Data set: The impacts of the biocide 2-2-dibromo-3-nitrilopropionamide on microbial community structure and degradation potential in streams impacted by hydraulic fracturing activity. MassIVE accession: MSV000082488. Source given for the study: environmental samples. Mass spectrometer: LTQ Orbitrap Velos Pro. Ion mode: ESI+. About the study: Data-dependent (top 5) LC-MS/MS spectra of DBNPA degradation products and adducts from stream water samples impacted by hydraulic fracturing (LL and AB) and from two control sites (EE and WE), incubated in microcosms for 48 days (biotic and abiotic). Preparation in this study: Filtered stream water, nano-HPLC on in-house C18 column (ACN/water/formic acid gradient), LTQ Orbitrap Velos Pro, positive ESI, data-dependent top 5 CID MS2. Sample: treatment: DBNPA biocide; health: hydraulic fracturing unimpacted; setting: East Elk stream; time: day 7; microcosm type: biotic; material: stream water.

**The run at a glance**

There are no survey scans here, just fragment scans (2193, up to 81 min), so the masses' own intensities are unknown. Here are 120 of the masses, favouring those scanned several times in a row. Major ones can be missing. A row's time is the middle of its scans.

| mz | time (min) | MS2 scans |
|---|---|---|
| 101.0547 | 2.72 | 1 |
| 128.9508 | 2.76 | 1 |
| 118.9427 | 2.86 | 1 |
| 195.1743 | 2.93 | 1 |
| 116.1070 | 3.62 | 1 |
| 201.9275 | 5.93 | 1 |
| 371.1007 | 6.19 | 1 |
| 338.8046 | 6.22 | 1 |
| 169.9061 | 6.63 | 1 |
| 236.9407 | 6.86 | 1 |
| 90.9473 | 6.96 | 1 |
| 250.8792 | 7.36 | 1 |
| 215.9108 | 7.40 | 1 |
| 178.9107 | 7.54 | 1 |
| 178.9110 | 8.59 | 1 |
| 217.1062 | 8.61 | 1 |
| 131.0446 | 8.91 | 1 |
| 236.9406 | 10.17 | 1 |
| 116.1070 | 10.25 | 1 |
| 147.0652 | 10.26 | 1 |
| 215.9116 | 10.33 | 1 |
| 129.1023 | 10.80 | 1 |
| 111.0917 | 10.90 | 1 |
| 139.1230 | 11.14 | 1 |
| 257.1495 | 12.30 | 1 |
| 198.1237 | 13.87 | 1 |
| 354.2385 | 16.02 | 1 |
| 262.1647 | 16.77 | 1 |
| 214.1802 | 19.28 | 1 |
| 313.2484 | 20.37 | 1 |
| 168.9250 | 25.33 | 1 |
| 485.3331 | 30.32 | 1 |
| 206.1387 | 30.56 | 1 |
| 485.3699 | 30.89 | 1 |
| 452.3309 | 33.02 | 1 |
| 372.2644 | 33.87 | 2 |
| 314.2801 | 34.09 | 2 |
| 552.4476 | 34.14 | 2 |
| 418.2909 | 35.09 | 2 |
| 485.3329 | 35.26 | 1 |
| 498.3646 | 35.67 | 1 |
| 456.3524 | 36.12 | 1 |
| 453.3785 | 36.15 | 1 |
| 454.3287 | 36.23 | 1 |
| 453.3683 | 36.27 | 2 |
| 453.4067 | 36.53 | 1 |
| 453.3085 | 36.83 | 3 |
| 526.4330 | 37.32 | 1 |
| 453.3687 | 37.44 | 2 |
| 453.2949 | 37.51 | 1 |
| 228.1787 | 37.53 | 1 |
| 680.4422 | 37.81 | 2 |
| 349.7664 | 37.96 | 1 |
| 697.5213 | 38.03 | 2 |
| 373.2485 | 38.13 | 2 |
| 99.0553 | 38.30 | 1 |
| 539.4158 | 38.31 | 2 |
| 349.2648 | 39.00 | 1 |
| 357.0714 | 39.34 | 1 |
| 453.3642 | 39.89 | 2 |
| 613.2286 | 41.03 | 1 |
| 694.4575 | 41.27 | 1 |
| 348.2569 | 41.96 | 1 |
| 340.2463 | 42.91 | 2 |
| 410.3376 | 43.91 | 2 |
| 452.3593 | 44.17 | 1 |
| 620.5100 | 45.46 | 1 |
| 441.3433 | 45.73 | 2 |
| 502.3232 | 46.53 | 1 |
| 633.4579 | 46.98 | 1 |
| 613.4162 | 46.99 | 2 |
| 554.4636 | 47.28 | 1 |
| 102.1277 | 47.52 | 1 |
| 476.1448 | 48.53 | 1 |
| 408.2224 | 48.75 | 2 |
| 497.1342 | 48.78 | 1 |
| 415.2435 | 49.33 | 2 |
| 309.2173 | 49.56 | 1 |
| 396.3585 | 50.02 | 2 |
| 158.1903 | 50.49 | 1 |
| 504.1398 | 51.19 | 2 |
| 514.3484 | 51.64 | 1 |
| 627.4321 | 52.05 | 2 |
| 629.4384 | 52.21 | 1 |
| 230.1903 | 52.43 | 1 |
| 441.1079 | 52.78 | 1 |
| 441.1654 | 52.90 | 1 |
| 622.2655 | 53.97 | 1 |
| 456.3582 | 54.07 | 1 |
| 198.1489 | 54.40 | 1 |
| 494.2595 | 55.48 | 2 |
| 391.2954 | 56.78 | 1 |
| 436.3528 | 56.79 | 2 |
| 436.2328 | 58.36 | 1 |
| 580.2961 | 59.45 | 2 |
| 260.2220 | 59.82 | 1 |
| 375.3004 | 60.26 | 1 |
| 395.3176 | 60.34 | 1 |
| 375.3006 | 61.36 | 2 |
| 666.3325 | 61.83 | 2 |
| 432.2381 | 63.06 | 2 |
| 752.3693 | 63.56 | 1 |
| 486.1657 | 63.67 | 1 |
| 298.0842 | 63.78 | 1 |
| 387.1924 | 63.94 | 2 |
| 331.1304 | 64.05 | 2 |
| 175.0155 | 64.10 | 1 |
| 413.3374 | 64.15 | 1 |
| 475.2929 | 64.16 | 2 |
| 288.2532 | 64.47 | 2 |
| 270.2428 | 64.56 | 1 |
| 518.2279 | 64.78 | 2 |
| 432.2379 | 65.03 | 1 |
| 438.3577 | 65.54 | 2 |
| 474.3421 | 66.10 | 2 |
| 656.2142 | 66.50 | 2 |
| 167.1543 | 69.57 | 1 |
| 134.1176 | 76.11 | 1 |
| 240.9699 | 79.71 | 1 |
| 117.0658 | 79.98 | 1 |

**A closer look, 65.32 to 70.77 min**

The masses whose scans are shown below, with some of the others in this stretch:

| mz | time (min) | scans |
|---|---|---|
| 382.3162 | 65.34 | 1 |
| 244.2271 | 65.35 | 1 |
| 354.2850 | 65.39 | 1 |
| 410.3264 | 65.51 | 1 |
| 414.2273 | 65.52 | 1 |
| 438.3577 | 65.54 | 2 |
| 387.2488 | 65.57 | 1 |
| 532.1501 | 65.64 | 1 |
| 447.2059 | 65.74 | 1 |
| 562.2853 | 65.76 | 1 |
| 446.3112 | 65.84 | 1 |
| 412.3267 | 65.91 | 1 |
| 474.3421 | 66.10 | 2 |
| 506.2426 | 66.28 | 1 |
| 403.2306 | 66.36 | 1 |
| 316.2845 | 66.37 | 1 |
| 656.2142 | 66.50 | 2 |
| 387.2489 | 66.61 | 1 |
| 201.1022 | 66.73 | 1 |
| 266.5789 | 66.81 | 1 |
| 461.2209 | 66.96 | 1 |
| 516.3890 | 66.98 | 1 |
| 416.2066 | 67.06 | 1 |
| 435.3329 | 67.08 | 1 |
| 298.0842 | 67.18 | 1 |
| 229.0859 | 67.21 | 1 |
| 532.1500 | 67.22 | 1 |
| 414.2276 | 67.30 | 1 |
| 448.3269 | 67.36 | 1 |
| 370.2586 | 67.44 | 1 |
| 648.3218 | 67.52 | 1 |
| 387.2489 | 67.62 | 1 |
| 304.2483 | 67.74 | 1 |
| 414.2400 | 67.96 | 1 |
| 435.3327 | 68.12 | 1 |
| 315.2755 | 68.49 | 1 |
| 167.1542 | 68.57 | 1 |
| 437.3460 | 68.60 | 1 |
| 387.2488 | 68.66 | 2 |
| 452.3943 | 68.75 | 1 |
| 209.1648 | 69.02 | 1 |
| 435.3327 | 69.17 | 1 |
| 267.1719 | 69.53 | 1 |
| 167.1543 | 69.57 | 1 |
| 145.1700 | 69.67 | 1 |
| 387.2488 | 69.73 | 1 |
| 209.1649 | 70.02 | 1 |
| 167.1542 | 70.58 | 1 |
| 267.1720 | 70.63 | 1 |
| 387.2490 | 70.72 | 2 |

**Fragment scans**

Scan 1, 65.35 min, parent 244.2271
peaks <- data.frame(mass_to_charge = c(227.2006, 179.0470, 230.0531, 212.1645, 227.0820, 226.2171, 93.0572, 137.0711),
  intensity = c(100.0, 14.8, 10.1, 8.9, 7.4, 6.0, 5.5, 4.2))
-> Composition C14H30NO2+; not identified further. Estimated probability 0.99.
Peaks:
  m/z 226.2171 C14H28NO+ (loss of H2O)
  m/z 227.2006 C14H27O2+ (loss of NH3)

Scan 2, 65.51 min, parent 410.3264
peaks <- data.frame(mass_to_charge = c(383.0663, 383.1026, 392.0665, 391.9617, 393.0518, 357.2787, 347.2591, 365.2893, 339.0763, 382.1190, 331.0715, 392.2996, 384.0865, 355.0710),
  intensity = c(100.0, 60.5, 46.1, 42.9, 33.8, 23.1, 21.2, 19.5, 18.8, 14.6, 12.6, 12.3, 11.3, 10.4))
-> Ion formula probably C24H44NO4+. Some main peaks are unassigned, so the spectrum may be mixed.

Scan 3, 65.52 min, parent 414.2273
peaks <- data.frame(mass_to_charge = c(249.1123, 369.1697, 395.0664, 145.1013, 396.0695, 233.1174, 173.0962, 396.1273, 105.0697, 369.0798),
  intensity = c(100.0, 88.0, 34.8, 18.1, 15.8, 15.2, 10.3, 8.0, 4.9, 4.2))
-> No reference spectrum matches. No confident formula. Neutral losses: C2H7N to 369.1697. Low-mass fragments fit 145.1013 C11H13+.

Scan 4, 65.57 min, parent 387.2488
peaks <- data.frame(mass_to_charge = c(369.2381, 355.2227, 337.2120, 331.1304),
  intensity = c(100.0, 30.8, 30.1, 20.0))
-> Likely formula C19H34N2O6 ([M+H]+, ion C19H35N2O6+). Estimated probability 0.99.
Chance of each structure for C19H34N2O6 [M+H]+:
  COC(=O)CCCCC(=O)NCCCCCCNC(=O)CCCCC(=O)O (in silico): 0.12
  none of these: 0.88
Peaks:
  m/z 337.2120 C18H29N2O4+
  m/z 355.2227 C18H31N2O5+ (loss of CH4O)
  m/z 369.2381 C19H33N2O5+ (loss of H2O)

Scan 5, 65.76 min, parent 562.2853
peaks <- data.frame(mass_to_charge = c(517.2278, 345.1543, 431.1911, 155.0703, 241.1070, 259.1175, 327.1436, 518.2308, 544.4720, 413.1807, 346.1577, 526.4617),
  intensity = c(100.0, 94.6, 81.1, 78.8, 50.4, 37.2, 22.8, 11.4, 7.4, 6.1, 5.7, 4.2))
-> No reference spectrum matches. Candidate ion formulas, none certain: C26H44NO12+ 0.32. Neutral losses: C2H7N to 517.2278.

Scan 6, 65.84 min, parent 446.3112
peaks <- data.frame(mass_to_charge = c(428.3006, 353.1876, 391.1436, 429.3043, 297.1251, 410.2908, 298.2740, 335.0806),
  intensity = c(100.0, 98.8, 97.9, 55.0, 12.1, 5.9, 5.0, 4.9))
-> Ion formula probably C23H44NO7+. Some main peaks are unassigned, so the spectrum may be mixed.

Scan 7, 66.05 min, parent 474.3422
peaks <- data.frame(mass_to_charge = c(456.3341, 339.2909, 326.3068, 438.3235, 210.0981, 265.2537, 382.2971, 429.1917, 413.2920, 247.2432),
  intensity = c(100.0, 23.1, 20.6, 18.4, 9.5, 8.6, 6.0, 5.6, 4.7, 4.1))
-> Level 4: C25H47NO7 | [M+H]+.
Peaks:
  m/z 210.0981 C7H16NO6+
  m/z 247.2432 C18H31+
  m/z 265.2537 C18H33O+
  m/z 326.3068 C20H40NO2+
  m/z 339.2909 C21H39O3+
  m/z 382.2971 C22H40NO4+ (loss of C3H8O3)
  m/z 413.2920 C23H41O6+ (loss of C2H7NO)
  m/z 438.3235 C25H44NO5+ (loss of 2 H2O)
  m/z 456.3341 C25H46NO6+ (loss of H2O)

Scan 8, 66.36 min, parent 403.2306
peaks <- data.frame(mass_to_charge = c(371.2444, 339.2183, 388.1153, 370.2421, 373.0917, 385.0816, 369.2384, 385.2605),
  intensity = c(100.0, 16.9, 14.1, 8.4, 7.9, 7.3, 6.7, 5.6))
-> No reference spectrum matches. Candidate ion formulas, none certain: C20H35O8+ 0.09.

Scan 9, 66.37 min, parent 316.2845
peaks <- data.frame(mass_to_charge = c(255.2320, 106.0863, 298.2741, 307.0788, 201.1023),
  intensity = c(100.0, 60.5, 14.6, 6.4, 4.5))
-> Tentatively N,N-bis(2-hydroxyethyl)tetradecanamide, CCCCCCCCCCCCCC(=O)N(CCO)CCO or a related isomer (C18H37NO3, [M+H]+). Estimated probability 0.52.
Chance of each structure for C18H37NO3 [M+H]+:
  N,N-bis(2-hydroxyethyl)tetradecanamide, CCCCCCCCCCCCCC(=O)N(CCO)CCO: 0.43
  none of these: 0.57
Peaks:
  m/z 106.0863 C4H12NO2+
  m/z 255.2320 C16H31O2+ (loss of C2H7NO)
  m/z 298.2741 C18H36NO2+ (loss of H2O)

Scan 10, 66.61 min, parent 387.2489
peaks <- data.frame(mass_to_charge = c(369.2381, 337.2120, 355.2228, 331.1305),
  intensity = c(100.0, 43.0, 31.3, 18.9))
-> Likely formula C19H34N2O6 ([M+H]+, ion C19H35N2O6+). Estimated probability 0.99.
Chance of each structure for C19H34N2O6 [M+H]+:
  COC(=O)CCCCC(=O)NCCCCCCNC(=O)CCCCC(=O)O (in silico): 0.14
  none of these: 0.86
Peaks:
  m/z 337.2120 C18H29N2O4+
  m/z 355.2228 C18H31N2O5+ (loss of CH4O)
  m/z 369.2381 C19H33N2O5+ (loss of H2O)

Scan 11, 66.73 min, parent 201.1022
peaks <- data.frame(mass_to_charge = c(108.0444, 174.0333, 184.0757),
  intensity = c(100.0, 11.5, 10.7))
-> 4,4`-Oxydianiline, Nc1ccc(Oc2ccc(N)cc2)cc1; C12H12N2O, [M+H]+. No standard was run. Estimated probability 0.92.
Chance of each structure for C12H12N2O [M+H]+:
  4,4`-Oxydianiline, Nc1ccc(Oc2ccc(N)cc2)cc1: 0.92
  none of these: 0.08
Peaks:
  m/z 108.0444 C6H6NO+ (*Oc1ccc(N)cc1)
  m/z 184.0757 C12H10NO+ (loss of NH3)

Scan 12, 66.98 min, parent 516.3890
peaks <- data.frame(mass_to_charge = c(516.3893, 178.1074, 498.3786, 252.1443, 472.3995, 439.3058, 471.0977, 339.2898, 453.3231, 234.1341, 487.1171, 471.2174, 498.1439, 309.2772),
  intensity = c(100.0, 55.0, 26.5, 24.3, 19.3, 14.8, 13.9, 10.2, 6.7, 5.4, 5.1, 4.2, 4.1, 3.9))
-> Ion formula probably C28H54NO7+. Estimated probability 0.88.
Peaks:
  m/z 178.1074 C7H16NO4+
  m/z 234.1341 C10H20NO5+
  m/z 252.1443 C10H22NO6+
  m/z 309.2772 C20H37O2+
  m/z 339.2898 C21H39O3+
  m/z 439.3058 C25H43O6+
  m/z 453.3231 C26H45O6+
  m/z 472.3995 C27H54NO5+ (loss of CO2)
  m/z 498.3786 C28H52NO6+ (loss of H2O)
  m/z 516.3893 C28H54NO7+ precursor

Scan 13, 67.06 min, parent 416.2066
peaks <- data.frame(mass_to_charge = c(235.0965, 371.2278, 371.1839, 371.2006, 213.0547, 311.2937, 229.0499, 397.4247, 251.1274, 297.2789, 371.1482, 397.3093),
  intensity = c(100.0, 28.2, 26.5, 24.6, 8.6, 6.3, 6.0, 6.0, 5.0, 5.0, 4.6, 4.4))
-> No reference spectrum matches. Candidate ion formulas, none certain: C23H30NO6+ 0.17. Neutral losses: CH3NO to 371.1839.

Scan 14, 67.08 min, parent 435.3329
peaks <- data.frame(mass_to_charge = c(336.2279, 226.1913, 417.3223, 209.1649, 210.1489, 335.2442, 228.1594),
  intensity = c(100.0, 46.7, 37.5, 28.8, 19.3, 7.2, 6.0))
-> Composition C24H43N4O3+; not identified further. This ion alone may not settle the call. Estimated probability 0.96.
Peaks:
  m/z 209.1649 C12H21N2O+
  m/z 210.1489 C12H20NO2+
  m/z 226.1913 C12H24N3O+
  m/z 228.1594 C12H22NO3+
  m/z 335.2442 C18H31N4O2+
  m/z 336.2279 C18H30N3O3+ (loss of C6H13N)
  m/z 417.3223 C24H41N4O2+ (loss of H2O)

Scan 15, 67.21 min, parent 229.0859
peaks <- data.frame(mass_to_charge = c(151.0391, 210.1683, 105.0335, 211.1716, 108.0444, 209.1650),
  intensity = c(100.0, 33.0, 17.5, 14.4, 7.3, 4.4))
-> Tentatively oxybenzone, COc1ccc(C(=O)c2ccccc2)c(O)c1 (C14H12O3, [M+H]+). Estimated probability 0.56.
Chance of each structure for C14H12O3 [M+H]+:
  oxybenzone, COc1ccc(C(=O)c2ccccc2)c(O)c1: 0.56
  (2-hydroxy-5-methoxyphenyl)-phenylmethanone, COc1ccc(O)c(C(=O)c2ccccc2)c1: 0.07
  none of these: 0.37
Peaks:
  m/z 105.0335 C7H5O+
  m/z 151.0391 C8H7O3+ (loss of C6H6)

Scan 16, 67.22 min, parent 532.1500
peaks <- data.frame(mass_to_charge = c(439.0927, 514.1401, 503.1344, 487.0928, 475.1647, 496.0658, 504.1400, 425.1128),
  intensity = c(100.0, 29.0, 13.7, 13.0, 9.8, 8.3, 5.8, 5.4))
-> Likely formula C31H21N3O6 ([M+H]+, ion C31H22N3O6+). Estimated probability 0.71.
Chance of each structure for C31H21N3O6 [M+H]+:
  O=C(O)c1ccccc1C(=O)c1ccc(O)c(N=Nc2c(O)c(C(=O)Nc3ccccc3)cc3ccccc23)c1: 0.15
  none of these: 0.85
Peaks:
  m/z 425.1128 C25H17N2O5+
  m/z 439.0927 C25H15N2O6+ (loss of C6H7N)
  m/z 487.0928 C29H15N2O6+ (loss of C2H7N)
  m/z 514.1401 C31H20N3O5+ (loss of H2O)

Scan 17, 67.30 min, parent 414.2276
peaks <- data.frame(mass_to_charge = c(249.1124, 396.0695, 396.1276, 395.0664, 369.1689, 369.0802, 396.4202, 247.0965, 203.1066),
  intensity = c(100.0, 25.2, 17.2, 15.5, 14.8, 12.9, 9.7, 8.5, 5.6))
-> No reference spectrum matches. Candidate ion formulas, none certain: C24H32NO5+ 0.10. Neutral losses: C2H7N to 369.1689.

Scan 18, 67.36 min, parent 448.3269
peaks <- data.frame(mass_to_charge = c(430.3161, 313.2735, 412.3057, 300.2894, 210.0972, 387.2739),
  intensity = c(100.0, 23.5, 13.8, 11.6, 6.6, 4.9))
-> C23H46NO7+ fits the precursor's mass; [M+H]+ of C23H45NO7. Structure not assigned.
Peaks:
  m/z 210.0972 C7H16NO6+
  m/z 300.2894 C18H38NO2+
  m/z 313.2735 C19H37O3+
  m/z 387.2739 C21H39O6+ (loss of C2H7NO)
  m/z 412.3057 C23H42NO5+ (loss of 2 H2O)
  m/z 430.3161 C23H44NO6+ (loss of H2O)

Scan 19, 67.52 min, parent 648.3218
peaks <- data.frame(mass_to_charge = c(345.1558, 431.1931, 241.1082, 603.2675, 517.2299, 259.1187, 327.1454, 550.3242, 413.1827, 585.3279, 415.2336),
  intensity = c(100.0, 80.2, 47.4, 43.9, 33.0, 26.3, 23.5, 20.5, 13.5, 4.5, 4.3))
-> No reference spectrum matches. Candidate ion formulas, none certain: C30H50NO14+ 0.18. Neutral losses: C2H7N to 603.2675.

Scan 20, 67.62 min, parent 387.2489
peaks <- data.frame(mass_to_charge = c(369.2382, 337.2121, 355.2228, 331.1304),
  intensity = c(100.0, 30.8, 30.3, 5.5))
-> Likely formula C19H34N2O6 ([M+H]+, ion C19H35N2O6+). Estimated probability 0.99.
Chance of each structure for C19H34N2O6 [M+H]+:
  COC(=O)CCCCC(=O)NCCCCCCNC(=O)CCCCC(=O)O (in silico): 0.14
  none of these: 0.86
Peaks:
  m/z 337.2121 C18H29N2O4+
  m/z 355.2228 C18H31N2O5+ (loss of CH4O)
  m/z 369.2382 C19H33N2O5+ (loss of H2O)

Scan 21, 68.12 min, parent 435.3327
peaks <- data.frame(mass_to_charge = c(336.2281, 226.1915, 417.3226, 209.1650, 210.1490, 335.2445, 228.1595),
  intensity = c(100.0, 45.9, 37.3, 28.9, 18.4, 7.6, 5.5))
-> Composition C24H43N4O3+; not identified further. This ion alone may not settle the call. Estimated probability 0.96.
Peaks:
  m/z 209.1650 C12H21N2O+
  m/z 210.1490 C12H20NO2+
  m/z 226.1915 C12H24N3O+
  m/z 228.1595 C12H22NO3+
  m/z 335.2445 C18H31N4O2+
  m/z 336.2281 C18H30N3O3+ (loss of C6H13N)
  m/z 417.3226 C24H41N4O2+ (loss of H2O)

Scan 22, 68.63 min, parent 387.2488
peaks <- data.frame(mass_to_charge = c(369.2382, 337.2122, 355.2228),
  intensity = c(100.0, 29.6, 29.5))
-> Likely formula C19H34N2O6 ([M+H]+, ion C19H35N2O6+). Estimated probability 0.99.
Chance of each structure for C19H34N2O6 [M+H]+:
  COC(=O)CCCCC(=O)NCCCCCCNC(=O)CCCCC(=O)O (in silico): 0.14
  none of these: 0.86
Peaks:
  m/z 337.2122 C18H29N2O4+
  m/z 355.2228 C18H31N2O5+ (loss of CH4O)
  m/z 369.2382 C19H33N2O5+ (loss of H2O)

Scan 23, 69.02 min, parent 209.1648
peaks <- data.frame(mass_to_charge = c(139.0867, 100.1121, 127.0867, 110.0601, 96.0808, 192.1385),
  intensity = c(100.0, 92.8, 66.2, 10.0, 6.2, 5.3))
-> Likely formula C12H20N2O ([M+H]+, ion C12H21N2O+). Estimated probability 0.92.
Peaks:
  m/z 96.0808 C6H10N+
  m/z 100.1121 C6H14N+
  m/z 110.0601 C6H8NO+ (loss of C6H13N)
  m/z 127.0867 C6H11N2O+ (loss of C6H10)
  m/z 139.0867 C7H11N2O+ (loss of C5H10)
  m/z 192.1385 C12H18NO+ (loss of NH3)

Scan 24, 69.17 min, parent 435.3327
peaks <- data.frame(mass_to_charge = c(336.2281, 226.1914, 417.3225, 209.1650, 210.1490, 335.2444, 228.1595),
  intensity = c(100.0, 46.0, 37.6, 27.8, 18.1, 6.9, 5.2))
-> Composition C24H43N4O3+; not identified further. This ion alone may not settle the call. Estimated probability 0.95.
Peaks:
  m/z 209.1650 C12H21N2O+
  m/z 210.1490 C12H20NO2+
  m/z 226.1914 C12H24N3O+
  m/z 228.1595 C12H22NO3+
  m/z 335.2444 C18H31N4O2+
  m/z 336.2281 C18H30N3O3+ (loss of C6H13N)
  m/z 417.3225 C24H41N4O2+ (loss of H2O)

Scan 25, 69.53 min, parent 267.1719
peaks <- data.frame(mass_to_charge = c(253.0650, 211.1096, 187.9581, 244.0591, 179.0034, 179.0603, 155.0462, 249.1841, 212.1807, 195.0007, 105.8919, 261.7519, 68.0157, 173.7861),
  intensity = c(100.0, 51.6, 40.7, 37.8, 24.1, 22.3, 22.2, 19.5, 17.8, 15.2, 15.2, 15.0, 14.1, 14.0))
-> Ion formula probably C12H28O4P+. Some main peaks are unassigned, so the spectrum may be mixed.

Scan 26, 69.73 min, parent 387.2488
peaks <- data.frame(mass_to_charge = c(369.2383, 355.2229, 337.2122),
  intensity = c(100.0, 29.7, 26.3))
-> Likely formula C19H34N2O6 ([M+H]+, ion C19H35N2O6+). Estimated probability 0.99.
Chance of each structure for C19H34N2O6 [M+H]+:
  COC(=O)CCCCC(=O)NCCCCCCNC(=O)CCCCC(=O)O (in silico): 0.14
  none of these: 0.86
Peaks:
  m/z 337.2122 C18H29N2O4+
  m/z 355.2229 C18H31N2O5+ (loss of CH4O)
  m/z 369.2383 C19H33N2O5+ (loss of H2O)

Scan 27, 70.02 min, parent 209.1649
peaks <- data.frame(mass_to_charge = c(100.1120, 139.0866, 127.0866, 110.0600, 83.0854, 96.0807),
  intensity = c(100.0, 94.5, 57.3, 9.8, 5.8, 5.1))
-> Likely formula C12H20N2O ([M+H]+, ion C12H21N2O+). Estimated probability 0.92.
Peaks:
  m/z 83.0854 C6H11+
  m/z 96.0807 C6H10N+
  m/z 100.1120 C6H14N+
  m/z 110.0600 C6H8NO+ (loss of C6H13N)
  m/z 127.0866 C6H11N2O+ (loss of C6H10)
  m/z 139.0866 C7H11N2O+ (loss of C5H10)

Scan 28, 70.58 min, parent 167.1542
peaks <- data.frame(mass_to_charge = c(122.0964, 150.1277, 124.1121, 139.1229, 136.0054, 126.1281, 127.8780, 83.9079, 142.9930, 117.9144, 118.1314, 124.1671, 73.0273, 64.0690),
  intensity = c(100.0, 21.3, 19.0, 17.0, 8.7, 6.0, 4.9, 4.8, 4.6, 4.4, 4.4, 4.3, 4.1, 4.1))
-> Composition C10H19N2+; not identified further. Estimated probability 1.00.
Peaks:
  m/z 122.0964 C8H12N+ (loss of C2H7N)
  m/z 124.1121 C8H14N+ (loss of C2H5N)
  m/z 126.1281 C8H16N+ (loss of C2H3N)
  m/z 139.1229 C8H15N2+ (loss of C2H4)
  m/z 150.1277 C10H16N+ (loss of NH3)

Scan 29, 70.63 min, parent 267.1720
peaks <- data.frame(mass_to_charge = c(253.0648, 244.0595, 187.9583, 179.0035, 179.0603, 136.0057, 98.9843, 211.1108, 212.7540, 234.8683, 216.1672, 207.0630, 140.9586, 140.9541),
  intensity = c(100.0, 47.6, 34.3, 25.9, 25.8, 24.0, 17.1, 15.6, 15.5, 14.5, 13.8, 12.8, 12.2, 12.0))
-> Likely formula C12H27O4P ([M+H]+, ion C12H28O4P+). Some main peaks are unassigned, so the spectrum may be mixed.

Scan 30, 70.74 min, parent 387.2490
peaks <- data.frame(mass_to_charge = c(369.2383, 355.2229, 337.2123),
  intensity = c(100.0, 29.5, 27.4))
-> Likely formula C19H34N2O6 ([M+H]+, ion C19H35N2O6+). Estimated probability 0.99.
Chance of each structure for C19H34N2O6 [M+H]+:
  COC(=O)CCCCC(=O)NCCCCCCNC(=O)CCCCC(=O)O (in silico): 0.14
  none of these: 0.86
Peaks:
  m/z 337.2123 C18H29N2O4+
  m/z 355.2229 C18H31N2O5+ (loss of CH4O)
  m/z 369.2383 C19H33N2O5+ (loss of H2O)

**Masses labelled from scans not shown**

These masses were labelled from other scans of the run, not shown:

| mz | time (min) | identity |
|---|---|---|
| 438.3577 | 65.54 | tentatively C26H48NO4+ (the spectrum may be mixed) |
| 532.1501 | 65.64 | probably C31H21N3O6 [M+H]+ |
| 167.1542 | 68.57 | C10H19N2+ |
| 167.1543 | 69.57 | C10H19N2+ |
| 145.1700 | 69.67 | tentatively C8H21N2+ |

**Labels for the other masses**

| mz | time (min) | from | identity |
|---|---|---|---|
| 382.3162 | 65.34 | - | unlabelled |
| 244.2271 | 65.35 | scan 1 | C14H30NO2+ |
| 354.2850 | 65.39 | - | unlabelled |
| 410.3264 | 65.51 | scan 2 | tentatively C24H44NO4+ (the spectrum may be mixed) |
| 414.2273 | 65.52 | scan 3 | unlabelled |
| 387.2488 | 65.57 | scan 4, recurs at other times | probably C19H34N2O6 [M+H]+ (perhaps background, or a peak's tail) |
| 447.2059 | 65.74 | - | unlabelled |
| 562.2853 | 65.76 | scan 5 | unlabelled |
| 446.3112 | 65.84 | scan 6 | tentatively C23H44NO7+ (the spectrum may be mixed) |
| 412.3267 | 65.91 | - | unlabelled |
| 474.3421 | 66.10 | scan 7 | probably C25H47NO7 [M+H]+ |
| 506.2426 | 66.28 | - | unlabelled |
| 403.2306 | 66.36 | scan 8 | unlabelled |
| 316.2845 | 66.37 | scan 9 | tentatively N,N-bis(2-hydroxyethyl)tetradecanamide or an isomer, C18H37NO3 [M+H]+, usually a lab contaminant |
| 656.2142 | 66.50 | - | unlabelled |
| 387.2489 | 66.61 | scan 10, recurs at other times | probably C19H34N2O6 [M+H]+ (perhaps background, or a peak's tail) |
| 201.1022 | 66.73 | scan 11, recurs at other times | 4,4`-Oxydianiline, C12H12N2O [M+H]+, usually a lab contaminant (perhaps background, or a peak's tail) |
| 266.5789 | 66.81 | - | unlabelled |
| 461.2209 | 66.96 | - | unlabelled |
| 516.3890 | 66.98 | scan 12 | tentatively C28H54NO7+ |
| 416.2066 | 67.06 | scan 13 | unlabelled |
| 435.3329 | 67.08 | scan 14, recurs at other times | probably C24H43N4O3+ (perhaps background, or a peak's tail) |
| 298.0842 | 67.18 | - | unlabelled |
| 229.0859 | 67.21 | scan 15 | tentatively oxybenzone, C14H12O3 [M+H]+ |
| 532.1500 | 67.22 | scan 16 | probably C31H21N3O6 [M+H]+ |
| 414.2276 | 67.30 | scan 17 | unlabelled |
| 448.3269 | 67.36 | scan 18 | probably C23H45NO7 [M+H]+ |
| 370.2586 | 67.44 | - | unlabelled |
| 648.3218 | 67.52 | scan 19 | unlabelled |
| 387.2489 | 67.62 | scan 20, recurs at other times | probably C19H34N2O6 [M+H]+ (perhaps background, or a peak's tail) |
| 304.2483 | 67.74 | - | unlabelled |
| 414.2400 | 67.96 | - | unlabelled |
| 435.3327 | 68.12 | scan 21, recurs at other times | probably C24H43N4O3+ (perhaps background, or a peak's tail) |
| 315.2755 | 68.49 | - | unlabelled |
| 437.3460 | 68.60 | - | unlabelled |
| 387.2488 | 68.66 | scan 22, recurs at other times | probably C19H34N2O6 [M+H]+ (perhaps background, or a peak's tail) |
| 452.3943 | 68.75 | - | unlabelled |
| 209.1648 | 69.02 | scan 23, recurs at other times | probably C12H20N2O [M+H]+ (perhaps background, or a peak's tail) |
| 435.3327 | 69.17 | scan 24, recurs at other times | probably C24H43N4O3+ (perhaps background, or a peak's tail) |
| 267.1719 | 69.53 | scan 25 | tentatively C12H28O4P+ (the spectrum may be mixed) |
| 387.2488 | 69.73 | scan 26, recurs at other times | probably C19H34N2O6 [M+H]+ (perhaps background, or a peak's tail) |
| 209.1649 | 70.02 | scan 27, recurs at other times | probably C12H20N2O [M+H]+ (perhaps background, or a peak's tail) |
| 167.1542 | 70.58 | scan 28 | C10H19N2+ |
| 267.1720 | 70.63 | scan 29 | probably C12H27O4P [M+H]+ (the spectrum may be mixed) |
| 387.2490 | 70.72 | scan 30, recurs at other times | probably C19H34N2O6 [M+H]+ (perhaps background, or a peak's tail) |